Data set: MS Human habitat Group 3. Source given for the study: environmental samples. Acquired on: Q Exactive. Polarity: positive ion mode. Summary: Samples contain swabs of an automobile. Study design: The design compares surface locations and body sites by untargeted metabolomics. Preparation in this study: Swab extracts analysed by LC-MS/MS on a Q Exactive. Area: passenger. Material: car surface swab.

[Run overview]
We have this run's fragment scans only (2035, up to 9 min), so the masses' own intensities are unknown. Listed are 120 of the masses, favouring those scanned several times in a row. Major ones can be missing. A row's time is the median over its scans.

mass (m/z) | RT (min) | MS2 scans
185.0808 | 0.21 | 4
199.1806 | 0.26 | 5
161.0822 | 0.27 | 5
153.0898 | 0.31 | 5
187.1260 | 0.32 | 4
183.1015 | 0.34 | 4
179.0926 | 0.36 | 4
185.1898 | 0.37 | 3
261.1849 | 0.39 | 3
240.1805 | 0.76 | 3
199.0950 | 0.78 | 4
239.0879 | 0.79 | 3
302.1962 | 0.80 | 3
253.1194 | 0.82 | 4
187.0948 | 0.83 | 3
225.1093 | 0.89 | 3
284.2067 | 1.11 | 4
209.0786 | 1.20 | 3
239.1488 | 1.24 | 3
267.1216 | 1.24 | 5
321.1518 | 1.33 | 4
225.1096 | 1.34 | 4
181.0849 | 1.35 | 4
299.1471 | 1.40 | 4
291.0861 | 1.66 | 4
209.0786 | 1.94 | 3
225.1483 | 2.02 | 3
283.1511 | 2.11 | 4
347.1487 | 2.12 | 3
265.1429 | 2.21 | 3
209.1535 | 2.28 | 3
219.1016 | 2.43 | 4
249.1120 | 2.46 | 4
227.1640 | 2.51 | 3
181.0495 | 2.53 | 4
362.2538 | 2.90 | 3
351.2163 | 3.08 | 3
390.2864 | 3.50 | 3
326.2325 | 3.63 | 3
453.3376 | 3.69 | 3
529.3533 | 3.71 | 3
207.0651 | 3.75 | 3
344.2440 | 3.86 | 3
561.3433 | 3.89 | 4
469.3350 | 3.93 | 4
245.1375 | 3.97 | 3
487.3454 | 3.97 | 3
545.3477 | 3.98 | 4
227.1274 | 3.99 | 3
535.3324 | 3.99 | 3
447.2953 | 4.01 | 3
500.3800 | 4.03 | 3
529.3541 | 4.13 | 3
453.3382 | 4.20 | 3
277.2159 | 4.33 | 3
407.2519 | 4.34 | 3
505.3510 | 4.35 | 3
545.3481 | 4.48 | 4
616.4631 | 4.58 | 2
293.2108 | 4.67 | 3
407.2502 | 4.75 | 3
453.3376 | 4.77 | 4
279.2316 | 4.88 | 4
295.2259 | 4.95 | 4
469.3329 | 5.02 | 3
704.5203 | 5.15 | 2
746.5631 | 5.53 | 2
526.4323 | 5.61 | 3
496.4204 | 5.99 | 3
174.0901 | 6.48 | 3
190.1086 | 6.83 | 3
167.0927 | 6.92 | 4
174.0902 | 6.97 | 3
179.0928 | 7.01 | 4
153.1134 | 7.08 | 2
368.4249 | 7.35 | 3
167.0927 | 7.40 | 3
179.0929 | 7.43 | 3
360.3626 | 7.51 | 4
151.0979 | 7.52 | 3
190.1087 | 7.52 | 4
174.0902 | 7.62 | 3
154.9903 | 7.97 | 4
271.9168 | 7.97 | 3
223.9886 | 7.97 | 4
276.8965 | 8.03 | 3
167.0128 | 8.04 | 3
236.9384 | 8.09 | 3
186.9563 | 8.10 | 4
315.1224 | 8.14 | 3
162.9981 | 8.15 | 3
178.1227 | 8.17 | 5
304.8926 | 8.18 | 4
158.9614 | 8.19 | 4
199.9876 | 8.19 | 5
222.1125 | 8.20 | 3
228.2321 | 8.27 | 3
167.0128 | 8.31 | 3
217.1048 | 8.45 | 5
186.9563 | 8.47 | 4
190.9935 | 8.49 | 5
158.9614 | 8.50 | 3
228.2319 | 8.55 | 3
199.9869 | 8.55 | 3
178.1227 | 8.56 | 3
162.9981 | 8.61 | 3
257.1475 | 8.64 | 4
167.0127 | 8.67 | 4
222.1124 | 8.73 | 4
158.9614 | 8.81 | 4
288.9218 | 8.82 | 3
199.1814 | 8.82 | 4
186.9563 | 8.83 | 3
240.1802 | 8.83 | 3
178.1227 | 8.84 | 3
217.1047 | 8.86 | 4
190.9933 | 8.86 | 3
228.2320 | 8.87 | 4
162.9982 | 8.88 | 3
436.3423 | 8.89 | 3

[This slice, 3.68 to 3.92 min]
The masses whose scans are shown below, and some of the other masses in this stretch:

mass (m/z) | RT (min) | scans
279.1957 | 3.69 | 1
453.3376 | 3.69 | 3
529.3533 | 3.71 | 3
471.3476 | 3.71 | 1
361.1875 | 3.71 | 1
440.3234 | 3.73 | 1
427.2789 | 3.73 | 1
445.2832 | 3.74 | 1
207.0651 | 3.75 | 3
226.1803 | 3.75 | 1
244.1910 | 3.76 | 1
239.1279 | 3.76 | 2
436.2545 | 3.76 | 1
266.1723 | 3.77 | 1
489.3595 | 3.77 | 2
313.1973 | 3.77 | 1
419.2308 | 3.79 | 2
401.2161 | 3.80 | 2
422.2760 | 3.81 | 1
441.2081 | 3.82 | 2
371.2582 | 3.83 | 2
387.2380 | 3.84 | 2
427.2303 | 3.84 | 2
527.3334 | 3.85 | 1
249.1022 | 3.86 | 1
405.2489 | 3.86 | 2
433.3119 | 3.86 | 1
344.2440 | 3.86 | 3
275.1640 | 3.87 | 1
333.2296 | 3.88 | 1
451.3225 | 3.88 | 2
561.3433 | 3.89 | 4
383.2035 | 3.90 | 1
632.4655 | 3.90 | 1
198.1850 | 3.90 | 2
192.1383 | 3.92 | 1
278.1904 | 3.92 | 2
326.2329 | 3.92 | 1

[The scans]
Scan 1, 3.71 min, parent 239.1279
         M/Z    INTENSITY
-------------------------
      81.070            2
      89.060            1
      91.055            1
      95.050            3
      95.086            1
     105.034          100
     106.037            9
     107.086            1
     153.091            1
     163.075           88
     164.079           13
Likely formula C13H18O4 ([M+H]+, ion C13H19O4+). Class: Benzene and substituted derivatives.
Annotated peaks:
- 105.034 = C7H5O+
- 163.075 = C10H11O2+ (loss of C3H8O2)

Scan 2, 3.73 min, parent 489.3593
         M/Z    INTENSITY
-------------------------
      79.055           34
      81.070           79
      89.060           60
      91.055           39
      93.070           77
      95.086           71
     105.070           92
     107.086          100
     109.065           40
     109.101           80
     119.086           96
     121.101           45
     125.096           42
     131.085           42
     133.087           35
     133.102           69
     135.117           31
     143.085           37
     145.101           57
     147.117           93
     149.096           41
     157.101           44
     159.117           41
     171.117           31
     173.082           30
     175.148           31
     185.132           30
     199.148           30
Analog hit: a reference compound | CC(C(O)C=CC(C)(C)O)C1CCC2(C)C3C(=O)C=C4C(CCC(O)C4(C)C)C3(C)CCC12C | [M+H]+ | delta +15.9949 | +O. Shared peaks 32, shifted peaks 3. Formula C30H48O5, [M+H]+. Probably an extra oxygen (hydroxylated or oxidized form); the site is not known. The scaffold is a hypothesis.
Annotated peaks:
- 79.055 = C6H7+
- 81.070 = C6H9+
- 91.055 = C7H7+
- 93.070 = C7H9+
- 95.086 = C7H11+
- 105.070 = C8H9+
- 107.086 = C8H11+
- 109.065 = C7H9O+
- 109.101 = C8H13+
- 119.086 = C9H11+
- 121.101 = C9H13+
- 125.096 = C8H13O+
- 131.085 = C10H11+
- 135.117 = C10H15+
- 143.085 = C11H11+
- 145.101 = C11H13+
- 147.117 = C11H15+
- 149.096 = C10H13O+
- 157.101 = C12H13+
- 159.117 = C12H15+
- 171.117 = C13H15+
- 175.148 = C13H19+
- 185.132 = C14H17+
- 199.148 = C15H19+

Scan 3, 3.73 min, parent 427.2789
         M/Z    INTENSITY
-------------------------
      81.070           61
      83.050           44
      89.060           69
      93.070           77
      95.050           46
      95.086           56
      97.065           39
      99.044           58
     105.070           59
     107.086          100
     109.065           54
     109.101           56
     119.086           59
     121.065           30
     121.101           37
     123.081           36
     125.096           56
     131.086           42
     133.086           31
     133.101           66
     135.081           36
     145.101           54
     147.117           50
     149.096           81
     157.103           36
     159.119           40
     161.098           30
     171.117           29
Small ions: 171.117 C13H15+, 147.117 C11H15+, 145.101 C11H13+, 135.081 C9H11O+, 131.086 C10H11+, 125.096 C8H13O+, 123.081 C8H11O+, 121.101 C9H13+, 121.065 C8H9O+, 119.086 C9H11+, 109.101 C8H13+, 109.065 C7H9O+, 107.086 C8H11+, 105.070 C8H9+, 99.044 C5H7O2+, 97.065 C6H9O+, 95.086 C7H11+, 95.050 C6H7O+, 93.070 C7H9+, 89.060 C4H9O2+, 83.050 C5H7O+, 81.070 C6H9+. Often a marker: 89.060 (polyethylene glycol unit); isomers are possible. Formula candidates: C22H39N2O6+ 0.16. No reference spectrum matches.

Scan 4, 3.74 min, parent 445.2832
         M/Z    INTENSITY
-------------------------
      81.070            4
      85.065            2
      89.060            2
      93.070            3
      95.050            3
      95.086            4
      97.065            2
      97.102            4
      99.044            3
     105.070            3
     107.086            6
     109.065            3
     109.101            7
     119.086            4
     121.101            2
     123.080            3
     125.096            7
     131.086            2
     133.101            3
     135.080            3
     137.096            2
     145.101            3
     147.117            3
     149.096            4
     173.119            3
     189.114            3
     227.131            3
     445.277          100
Small ions: 147.117 C11H15+, 145.101 C11H13+, 131.086 C10H11+, 125.096 C8H13O+, 123.080 C8H11O+, 121.101 C9H13+, 119.086 C9H11+, 109.101 C8H13+, 109.065 C7H9O+, 107.086 C8H11+, 105.070 C8H9+, 99.044 C5H7O2+, 97.102 C7H13+, 97.065 C6H9O+, 95.086 C7H11+, 95.050 C6H7O+, 93.070 C7H9+, 89.060 C4H9O2+, 85.065 C5H9O+, 81.070 C6H9+. Often a marker: 89.060 (polyethylene glycol unit); isomers are possible. No formula scored well. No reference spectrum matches.

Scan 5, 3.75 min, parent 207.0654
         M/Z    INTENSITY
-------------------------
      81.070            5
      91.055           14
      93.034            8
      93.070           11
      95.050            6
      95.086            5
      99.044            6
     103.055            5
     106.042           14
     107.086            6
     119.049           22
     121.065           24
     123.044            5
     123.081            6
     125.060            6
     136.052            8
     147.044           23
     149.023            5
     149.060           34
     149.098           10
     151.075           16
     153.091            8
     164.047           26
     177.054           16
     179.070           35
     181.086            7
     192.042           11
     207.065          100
Composition C11H11O4+; not identified further.
Annotated peaks:
- 91.055 = C7H7+
- 93.034 = C6H5O+
- 93.070 = C7H9+
- 95.050 = C6H7O+
- 99.044 = C5H7O2+
- 103.055 = C8H7+
- 106.042 = C7H6O+•
- 107.086 = C8H11+ (loss of C3O4)
- 119.049 = C8H7O+ (loss of C3H4O3)
- 121.065 = C8H9O+ (loss of C3H2O3)
- 123.044 = C7H7O2+ (loss of C4H4O2)
- 123.081 = C8H11O+ (loss of C3O3)
- 125.060 = C7H9O2+ (loss of C4H2O2)
- 136.052 = C8H8O2+•
- 147.044 = C9H7O2+ (loss of C2H4O2)
- 149.023 = C8H5O3+ (loss of C3H6O)
- 149.060 = C9H9O2+ (loss of C2H2O2)
- 151.075 = C9H11O2+ (loss of C2O2)
- 164.047 = C9H8O3+•
- 177.054 = C10H9O3+ (loss of CH2O)
- 179.070 = C10H11O3+ (loss of CO)
- 192.042 = C10H8O4+•
- 207.065 = precursor

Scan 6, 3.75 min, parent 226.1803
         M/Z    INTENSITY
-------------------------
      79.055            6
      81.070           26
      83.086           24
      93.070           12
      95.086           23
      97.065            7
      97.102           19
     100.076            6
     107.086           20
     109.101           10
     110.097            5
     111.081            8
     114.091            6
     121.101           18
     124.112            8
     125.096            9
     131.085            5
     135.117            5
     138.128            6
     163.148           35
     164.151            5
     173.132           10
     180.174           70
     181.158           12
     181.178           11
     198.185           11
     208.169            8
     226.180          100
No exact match. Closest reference: Brassylic acid, O=C(O)CCCCCCCCCCCC(=O)O ([M+H-H2O]+ 227.1642), shifted by -0.9840 (+HN -O). 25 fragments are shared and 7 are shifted. Ion formula C13H24NO2+. Probably O replaced by NH (such as acid to amide); the site is not known. Treat the relationship as a lead only.
Annotated peaks:
- 79.055 = C6H7+
- 81.070 = C6H9+
- 83.086 = C6H11+
- 93.070 = C7H9+
- 95.086 = C7H11+
- 97.065 = C6H9O+
- 97.102 = C7H13+
- 100.076 = C5H10NO+
- 107.086 = C8H11+
- 109.101 = C8H13+
- 110.097 = C7H12N+
- 111.081 = C7H11O+
- 114.091 = C6H12NO+
- 121.101 = C9H13+
- 124.112 = C8H14N+
- 125.096 = C8H13O+
- 131.085 = C10H11+
- 135.117 = C10H15+ (loss of C3H9NO2)
- 138.128 = C9H16N+ (loss of C4H8O2)
- 163.148 = C12H19+ (loss of CH5NO2)
- 173.132 = C13H17+ (loss of 2 H2O + NH3)
- 180.174 = C12H22N+ (loss of CH2O2)
- 181.158 = C12H21O+ (loss of CH3NO)
- 208.169 = C13H22NO+ (loss of H2O)
- 226.180 = precursor

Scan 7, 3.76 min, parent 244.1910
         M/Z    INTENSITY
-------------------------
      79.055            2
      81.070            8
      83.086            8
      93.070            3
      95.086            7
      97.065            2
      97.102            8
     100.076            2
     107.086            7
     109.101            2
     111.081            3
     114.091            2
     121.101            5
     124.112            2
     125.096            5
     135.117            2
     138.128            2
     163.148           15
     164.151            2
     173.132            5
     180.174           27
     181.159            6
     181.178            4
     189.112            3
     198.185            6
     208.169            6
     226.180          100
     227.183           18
Likely formula C13H25NO3 ([M+H]+, ion C13H26NO3+). Class: Fatty Acyls.
Candidates for C13H25NO3 [M+H]+, with the chance of each:
- 0.21 13-amino-13-oxotridecanoic acid, NC(=O)CCCCCCCCCCCC(=O)O (in silico)
- 0.79 not listed
Annotated peaks:
- 81.070 = C6H9+
- 83.086 = C6H11+
- 95.086 = C7H11+
- 97.102 = C7H13+
- 107.086 = C8H11+
- 121.101 = C9H13+
- 125.096 = C8H13O+
- 163.148 = C12H19+
- 173.132 = C13H17+
- 180.174 = C12H22N+ (loss of CH2O2 + H2O)
- 181.159 = C12H21O+ (loss of CH5NO2)
- 198.185 = C12H24NO+ (loss of CH2O2)
- 208.169 = C13H22NO+ (loss of 2 H2O)
- 226.180 = C13H24NO2+ (loss of H2O)

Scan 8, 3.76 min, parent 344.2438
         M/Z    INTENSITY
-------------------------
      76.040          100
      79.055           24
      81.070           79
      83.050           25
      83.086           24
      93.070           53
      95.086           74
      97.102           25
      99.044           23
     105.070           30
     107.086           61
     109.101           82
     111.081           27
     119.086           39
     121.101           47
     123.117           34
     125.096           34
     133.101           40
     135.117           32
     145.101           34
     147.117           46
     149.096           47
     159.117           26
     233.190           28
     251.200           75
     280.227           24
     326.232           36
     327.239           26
Likely formula C18H33NO5 ([M+H]+, ion C18H34NO5+). Class: Carboxylic acids and derivatives.
Candidates for C18H33NO5 [M+H]+, with the chance of each:
- 0.09 O=C(O)CNC(=O)CCCCCCCCC(=O)CCCCCCO (in silico)
- 0.03 16-(carboxymethylamino)-16-oxohexadecanoic acid, O=C(O)CCCCCCCCCCCCCCC(=O)NCC(=O)O (in silico)
- 0.88 not listed
Annotated peaks:
- 76.040 = C2H6NO2+
- 79.055 = C6H7+
- 81.070 = C6H9+
- 83.050 = C5H7O+
- 83.086 = C6H11+
- 93.070 = C7H9+
- 95.086 = C7H11+
- 97.102 = C7H13+
- 99.044 = C5H7O2+
- 105.070 = C8H9+
- 107.086 = C8H11+
- 109.101 = C8H13+
- 111.081 = C7H11O+
- 119.086 = C9H11+
- 121.101 = C9H13+
- 123.117 = C9H15+
- 125.096 = C8H13O+
- 135.117 = C10H15+
- 145.101 = C11H13+
- 147.117 = C11H15+
- 149.096 = C10H13O+
- 159.117 = C12H15+
- 233.190 = C16H25O+
- 251.200 = C16H27O2+ (loss of C2H7NO3)
- 280.227 = C17H30NO2+ (loss of CH2O2 + H2O)
- 326.232 = C18H32NO4+ (loss of H2O)

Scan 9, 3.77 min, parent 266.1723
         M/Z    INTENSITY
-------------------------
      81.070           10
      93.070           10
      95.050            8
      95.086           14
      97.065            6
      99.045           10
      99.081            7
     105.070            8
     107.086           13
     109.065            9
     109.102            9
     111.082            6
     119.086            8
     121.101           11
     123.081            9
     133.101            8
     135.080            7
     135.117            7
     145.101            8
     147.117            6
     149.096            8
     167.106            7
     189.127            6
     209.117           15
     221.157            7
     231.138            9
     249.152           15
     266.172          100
Comes out with scan 7, and the two masses fit one molecule, C13H25NO3, as [M+H]+ there and [M+Na]+ here. That would make the ion C13H25NNaO3+.
Annotated peaks:
- 81.070 = C6H9+
- 93.070 = C7H9+
- 95.050 = C6H7O+
- 95.086 = C7H11+
- 97.065 = C6H9O+
- 99.045 = C5H7O2+
- 99.081 = C6H11O+
- 105.070 = C8H9+
- 107.086 = C8H11+
- 109.065 = C7H9O+
- 109.102 = C8H13+
- 119.086 = C9H11+
- 121.101 = C9H13+
- 123.081 = C8H11O+
- 135.080 = C9H11O+
- 135.117 = C10H15+
- 145.101 = C11H13+
- 147.117 = C11H15+
- 149.096 = C10H13O+
- 167.106 = C10H15O2+
- 189.127 = C13H17O+
- 266.172 = precursor

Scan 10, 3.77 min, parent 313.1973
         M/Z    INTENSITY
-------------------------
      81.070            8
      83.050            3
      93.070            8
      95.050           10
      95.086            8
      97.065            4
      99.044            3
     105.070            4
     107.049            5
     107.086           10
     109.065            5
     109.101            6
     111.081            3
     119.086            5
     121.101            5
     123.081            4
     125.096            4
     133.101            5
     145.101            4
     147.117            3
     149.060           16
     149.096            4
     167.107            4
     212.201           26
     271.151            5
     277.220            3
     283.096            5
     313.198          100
Losses from the precursor: HCl to 277.220, C3H6 to 271.151. Small ions: 147.117 C11H15+, 145.101 C11H13+, 121.101 C9H13+, 119.086 C9H11+, 111.081 C7H11O+, 109.101 C8H13+, 109.065 C7H9O+, 107.086 C8H11+, 107.049 C7H7O+, 105.070 C8H9+, 99.044 C5H7O2+, 97.065 C6H9O+, 95.086 C7H11+, 95.050 C6H7O+, 93.070 C7H9+, 83.050 C5H7O+, 81.070 C6H9+. No formula scored well. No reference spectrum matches.

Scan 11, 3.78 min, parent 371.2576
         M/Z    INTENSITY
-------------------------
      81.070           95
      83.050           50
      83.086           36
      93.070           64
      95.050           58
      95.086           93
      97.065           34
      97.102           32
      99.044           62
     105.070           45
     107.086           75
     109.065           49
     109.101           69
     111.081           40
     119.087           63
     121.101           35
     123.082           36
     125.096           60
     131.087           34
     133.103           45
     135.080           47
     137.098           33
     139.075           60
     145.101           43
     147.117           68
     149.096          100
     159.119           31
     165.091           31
Likely formula C24H34O3 ([M+H]+, ion C24H35O3+).
Annotated peaks:
- 81.070 = C6H9+
- 83.050 = C5H7O+
- 83.086 = C6H11+
- 93.070 = C7H9+
- 95.050 = C6H7O+
- 95.086 = C7H11+
- 97.065 = C6H9O+
- 97.102 = C7H13+
- 99.044 = C5H7O2+
- 105.070 = C8H9+
- 107.086 = C8H11+
- 109.065 = C7H9O+
- 109.101 = C8H13+
- 111.081 = C7H11O+
- 121.101 = C9H13+
- 125.096 = C8H13O+
- 135.080 = C9H11O+
- 139.075 = C8H11O2+
- 145.101 = C11H13+
- 147.117 = C11H15+
- 149.096 = C10H13O+
- 165.091 = C10H13O2+

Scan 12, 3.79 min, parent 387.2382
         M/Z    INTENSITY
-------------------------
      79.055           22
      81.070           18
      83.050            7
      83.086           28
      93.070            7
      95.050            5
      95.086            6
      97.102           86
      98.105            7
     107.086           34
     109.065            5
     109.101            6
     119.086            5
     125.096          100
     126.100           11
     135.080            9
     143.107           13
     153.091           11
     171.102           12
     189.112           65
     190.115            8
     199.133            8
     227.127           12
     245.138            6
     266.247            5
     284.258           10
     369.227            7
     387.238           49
Composition C20H35O7+; not identified further.
Annotated peaks:
- 79.055 = C6H7+
- 81.070 = C6H9+
- 83.050 = C5H7O+
- 83.086 = C6H11+
- 93.070 = C7H9+
- 95.050 = C6H7O+
- 95.086 = C7H11+
- 97.102 = C7H13+
- 107.086 = C8H11+
- 109.065 = C7H9O+
- 109.101 = C8H13+
- 119.086 = C9H11+
- 125.096 = C8H13O+
- 135.080 = C9H11O+
- 143.107 = C8H15O2+
- 153.091 = C9H13O2+
- 171.102 = C9H15O3+
- 189.112 = C9H17O4+
- 199.133 = C11H19O3+
- 227.127 = C12H19O4+
- 369.227 = C20H33O6+ (loss of H2O)
- 387.238 = precursor

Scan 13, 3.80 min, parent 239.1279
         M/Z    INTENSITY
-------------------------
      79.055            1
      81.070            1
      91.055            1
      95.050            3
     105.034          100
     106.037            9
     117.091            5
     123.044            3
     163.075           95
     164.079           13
Likely formula C13H18O4 ([M+H]+, ion C13H19O4+).
Annotated peaks:
- 105.034 = C7H5O+
- 117.091 = C6H13O2+
- 163.075 = C10H11O2+ (loss of C3H8O2)

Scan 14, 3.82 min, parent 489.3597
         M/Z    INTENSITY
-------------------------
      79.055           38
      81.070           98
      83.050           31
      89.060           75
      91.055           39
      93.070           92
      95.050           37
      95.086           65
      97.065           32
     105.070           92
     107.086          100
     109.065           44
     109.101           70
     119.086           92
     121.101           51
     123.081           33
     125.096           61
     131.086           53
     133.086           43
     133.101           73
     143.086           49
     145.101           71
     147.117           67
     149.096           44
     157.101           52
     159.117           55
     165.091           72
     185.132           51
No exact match. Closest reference: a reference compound, CC(C(O)C=CC(C)(C)O)C1CCC2(C)C3C(=O)C=C4C(CCC(O)C4(C)C)C3(C)CCC12C ([M+H]+ 473.3625), shifted by +15.9949 (+O). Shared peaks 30, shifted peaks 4. Likely C30H48O5, observed as [M+H]+. Suggests an extra oxygen (hydroxylated or oxidized form). Treat the relationship as a lead only.
Annotated peaks:
- 79.055 = C6H7+
- 81.070 = C6H9+
- 83.050 = C5H7O+
- 91.055 = C7H7+
- 93.070 = C7H9+
- 95.050 = C6H7O+
- 95.086 = C7H11+
- 97.065 = C6H9O+
- 105.070 = C8H9+
- 107.086 = C8H11+
- 109.065 = C7H9O+
- 109.101 = C8H13+
- 119.086 = C9H11+
- 121.101 = C9H13+
- 123.081 = C8H11O+
- 125.096 = C8H13O+
- 131.086 = C10H11+
- 143.086 = C11H11+
- 145.101 = C11H13+
- 147.117 = C11H15+
- 149.096 = C10H13O+
- 157.101 = C12H13+
- 159.117 = C12H15+
- 165.091 = C10H13O2+
- 185.132 = C14H17+

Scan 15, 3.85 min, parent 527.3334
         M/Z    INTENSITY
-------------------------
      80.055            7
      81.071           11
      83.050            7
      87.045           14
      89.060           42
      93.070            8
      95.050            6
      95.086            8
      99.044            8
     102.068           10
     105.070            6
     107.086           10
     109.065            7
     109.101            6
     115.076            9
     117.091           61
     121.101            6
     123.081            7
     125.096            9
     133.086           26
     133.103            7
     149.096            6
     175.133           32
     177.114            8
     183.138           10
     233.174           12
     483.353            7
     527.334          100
Tentative composition C30H48NaO6+.
Candidates for C30H48O6 [M+Na]+, with the chance of each:
- 0.15 C=C1CCC2OC(C)(C)C(=O)CCC2(C)C1CCC1(O)C(C)CCC2OC(C)(C)C(=O)C(O)CC21C
- 0.85 not listed
Annotated peaks:
- 81.071 = C6H9+
- 83.050 = C5H7O+
- 87.045 = C4H7O2+
- 93.070 = C7H9+
- 95.050 = C6H7O+
- 95.086 = C7H11+
- 99.044 = C5H7O2+
- 105.070 = C8H9+
- 107.086 = C8H11+
- 109.065 = C7H9O+
- 109.101 = C8H13+
- 115.076 = C6H11O2+
- 117.091 = C6H13O2+
- 121.101 = C9H13+
- 123.081 = C8H11O+
- 125.096 = C8H13O+
- 149.096 = C10H13O+
- 175.133 = C9H19O3+
- 183.138 = C11H19O2+
- 233.174 = C12H25O4+
- 527.334 = precursor

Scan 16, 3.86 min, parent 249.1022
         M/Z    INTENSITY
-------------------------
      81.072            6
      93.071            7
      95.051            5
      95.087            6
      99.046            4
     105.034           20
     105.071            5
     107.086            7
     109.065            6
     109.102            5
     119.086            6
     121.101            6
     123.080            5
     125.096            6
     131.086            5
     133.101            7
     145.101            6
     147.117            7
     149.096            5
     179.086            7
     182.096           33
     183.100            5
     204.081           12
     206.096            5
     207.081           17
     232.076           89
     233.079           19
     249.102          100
Tentatively 2-cyano-3,3-diphenylprop-2-enamide, N#CC(C(N)=O)=C(c1ccccc1)c1ccccc1 or a related isomer (C16H12N2O, [M+H]+).
Candidates for C16H12N2O [M+H]+, with the chance of each:
- 0.35 2-cyano-3,3-diphenylprop-2-enamide, N#CC(C(N)=O)=C(c1ccccc1)c1ccccc1
- 0.65 not listed
Annotated peaks:
- 105.034 = C7H5O+
- 179.086 = C14H11+ (loss of C2H2N2O)
- 182.096 = C13H12N+ (loss of C3HNO)
- 204.081 = C15H10N+ (loss of CH3NO)
- 206.096 = C15H12N+ (loss of HNCO)
- 207.081 = C15H11O+ (loss of CH2N2)
- 232.076 = C16H10NO+ (loss of NH3)
- 249.102 = precursor

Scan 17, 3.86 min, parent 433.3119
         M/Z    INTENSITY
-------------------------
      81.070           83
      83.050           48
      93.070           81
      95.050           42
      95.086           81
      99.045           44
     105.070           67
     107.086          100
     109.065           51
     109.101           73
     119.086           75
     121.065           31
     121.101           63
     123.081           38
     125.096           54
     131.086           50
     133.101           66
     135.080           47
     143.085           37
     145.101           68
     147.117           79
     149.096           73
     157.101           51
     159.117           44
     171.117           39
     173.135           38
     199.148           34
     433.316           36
Tentative composition C30H41O2+.
Annotated peaks:
- 81.070 = C6H9+
- 83.050 = C5H7O+
- 93.070 = C7H9+
- 95.050 = C6H7O+
- 95.086 = C7H11+
- 99.045 = C5H7O2+
- 105.070 = C8H9+
- 107.086 = C8H11+
- 109.065 = C7H9O+
- 109.101 = C8H13+
- 119.086 = C9H11+
- 121.065 = C8H9O+
- 121.101 = C9H13+
- 123.081 = C8H11O+
- 125.096 = C8H13O+
- 131.086 = C10H11+
- 135.080 = C9H11O+
- 143.085 = C11H11+
- 145.101 = C11H13+
- 147.117 = C11H15+
- 149.096 = C10H13O+
- 157.101 = C12H13+
- 159.117 = C12H15+
- 171.117 = C13H15+
- 199.148 = C15H19+
- 433.316 = precursor

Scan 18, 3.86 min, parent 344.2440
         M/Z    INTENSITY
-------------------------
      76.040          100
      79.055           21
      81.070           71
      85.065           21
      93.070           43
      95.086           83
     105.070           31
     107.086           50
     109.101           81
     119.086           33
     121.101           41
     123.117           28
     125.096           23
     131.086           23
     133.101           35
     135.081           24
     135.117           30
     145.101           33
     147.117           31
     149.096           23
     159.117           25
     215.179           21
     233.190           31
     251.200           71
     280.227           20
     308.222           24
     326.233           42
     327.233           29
Likely formula C18H33NO5 ([M+H]+, ion C18H34NO5+).
Candidates for C18H33NO5 [M+H]+, with the chance of each:
- 0.09 O=C(O)CNC(=O)CCCCCCCCC(=O)CCCCCCO (in silico)
- 0.03 16-(carboxymethylamino)-16-oxohexadecanoic acid, O=C(O)CCCCCCCCCCCCCCC(=O)NCC(=O)O (in silico)
- 0.88 not listed
Annotated peaks:
- 76.040 = C2H6NO2+
- 79.055 = C6H7+
- 81.070 = C6H9+
- 85.065 = C5H9O+
- 93.070 = C7H9+
- 95.086 = C7H11+
- 105.070 = C8H9+
- 107.086 = C8H11+
- 109.101 = C8H13+
- 119.086 = C9H11+
- 121.101 = C9H13+
- 123.117 = C9H15+
- 125.096 = C8H13O+
- 131.086 = C10H11+
- 135.081 = C9H11O+
- 135.117 = C10H15+
- 145.101 = C11H13+
- 147.117 = C11H15+
- 149.096 = C10H13O+
- 159.117 = C12H15+
- 215.179 = C16H23+
- 233.190 = C16H25O+
- 251.200 = C16H27O2+ (loss of C2H7NO3)
- 280.227 = C17H30NO2+ (loss of CH2O2 + H2O)
- 308.222 = C18H30NO3+ (loss of 2 H2O)
- 326.233 = C18H32NO4+ (loss of H2O)

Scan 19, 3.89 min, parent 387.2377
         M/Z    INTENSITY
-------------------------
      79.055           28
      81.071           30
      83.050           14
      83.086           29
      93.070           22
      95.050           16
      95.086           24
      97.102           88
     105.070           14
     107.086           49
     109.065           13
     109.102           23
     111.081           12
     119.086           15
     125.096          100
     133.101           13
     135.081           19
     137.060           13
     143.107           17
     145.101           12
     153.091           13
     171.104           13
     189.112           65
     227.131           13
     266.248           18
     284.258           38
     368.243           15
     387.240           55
Composition C20H35O7+; not identified further.
Annotated peaks:
- 79.055 = C6H7+
- 81.071 = C6H9+
- 83.050 = C5H7O+
- 83.086 = C6H11+
- 93.070 = C7H9+
- 95.050 = C6H7O+
- 95.086 = C7H11+
- 97.102 = C7H13+
- 105.070 = C8H9+
- 107.086 = C8H11+
- 109.065 = C7H9O+
- 109.102 = C8H13+
- 111.081 = C7H11O+
- 119.086 = C9H11+
- 125.096 = C8H13O+
- 135.081 = C9H11O+
- 137.060 = C8H9O2+
- 143.107 = C8H15O2+
- 145.101 = C11H13+
- 153.091 = C9H13O2+
- 189.112 = C9H17O4+
- 387.240 = precursor

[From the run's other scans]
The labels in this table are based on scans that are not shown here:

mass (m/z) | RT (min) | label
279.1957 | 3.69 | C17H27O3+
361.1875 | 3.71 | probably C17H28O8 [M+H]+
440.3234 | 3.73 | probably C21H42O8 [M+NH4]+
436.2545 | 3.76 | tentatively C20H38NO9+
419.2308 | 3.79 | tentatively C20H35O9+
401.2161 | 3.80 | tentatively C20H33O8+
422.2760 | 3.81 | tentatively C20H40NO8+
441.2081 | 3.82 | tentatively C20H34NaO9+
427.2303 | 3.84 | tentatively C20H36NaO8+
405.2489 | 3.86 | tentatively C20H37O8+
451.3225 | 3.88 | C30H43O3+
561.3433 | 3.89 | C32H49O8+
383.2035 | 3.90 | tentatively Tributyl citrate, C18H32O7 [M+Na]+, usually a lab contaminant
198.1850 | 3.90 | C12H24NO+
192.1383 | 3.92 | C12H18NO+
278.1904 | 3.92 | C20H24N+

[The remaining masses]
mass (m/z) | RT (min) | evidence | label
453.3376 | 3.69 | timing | probably [M+H-2H2O]+ of the molecule that gives 489.3595 (C30H48O5)
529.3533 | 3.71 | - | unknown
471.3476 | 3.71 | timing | probably [M+H-H2O]+ of the molecule that gives 489.3595 (C30H48O5)
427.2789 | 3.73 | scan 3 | unknown
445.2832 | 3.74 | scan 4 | unknown
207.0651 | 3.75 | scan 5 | C11H11O4+
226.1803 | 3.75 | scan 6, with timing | probably [M+H-H2O]+ of the molecule that gives 244.1910 (C13H25NO3)
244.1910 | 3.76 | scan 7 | probably C13H25NO3 [M+H]+
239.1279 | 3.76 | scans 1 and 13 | probably C13H18O4 [M+H]+
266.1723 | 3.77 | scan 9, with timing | probably [M+Na]+ of the molecule that gives 244.1910 (C13H25NO3)
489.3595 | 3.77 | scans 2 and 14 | probably C30H48O5 [M+H]+
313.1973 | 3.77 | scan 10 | unknown
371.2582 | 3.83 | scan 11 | probably C24H34O3 [M+H]+
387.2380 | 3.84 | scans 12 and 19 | C20H35O7+
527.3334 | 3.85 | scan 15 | tentatively C30H48NaO6+
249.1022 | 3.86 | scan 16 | tentatively 2-cyano-3,3-diphenylprop-2-enamide or an isomer, C16H12N2O [M+H]+
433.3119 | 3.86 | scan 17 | tentatively C30H41O2+
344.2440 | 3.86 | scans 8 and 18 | probably C18H33NO5 [M+H]+
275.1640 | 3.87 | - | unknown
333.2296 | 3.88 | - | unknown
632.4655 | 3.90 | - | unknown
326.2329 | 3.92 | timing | probably [M+H-H2O]+ of the molecule that gives 344.2440 (C18H33NO5)

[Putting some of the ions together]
- At 3.76 min, 3 masses probably come from one molecule, C13H25NO3: 244.1910 [M+H]+, 266.1723 [M+Na]+ and 226.1803 [M+H-H2O]+.
- At 3.77 min, 3 masses probably come from one molecule, C30H48O5: 489.3595 [M+H]+, 471.3476 [M+H-H2O]+ and 453.3376 [M+H-2H2O]+.
- At 3.86 min, 2 masses probably come from one molecule, C18H33NO5: 344.2440 [M+H]+ and 326.2329 [M+H-H2O]+.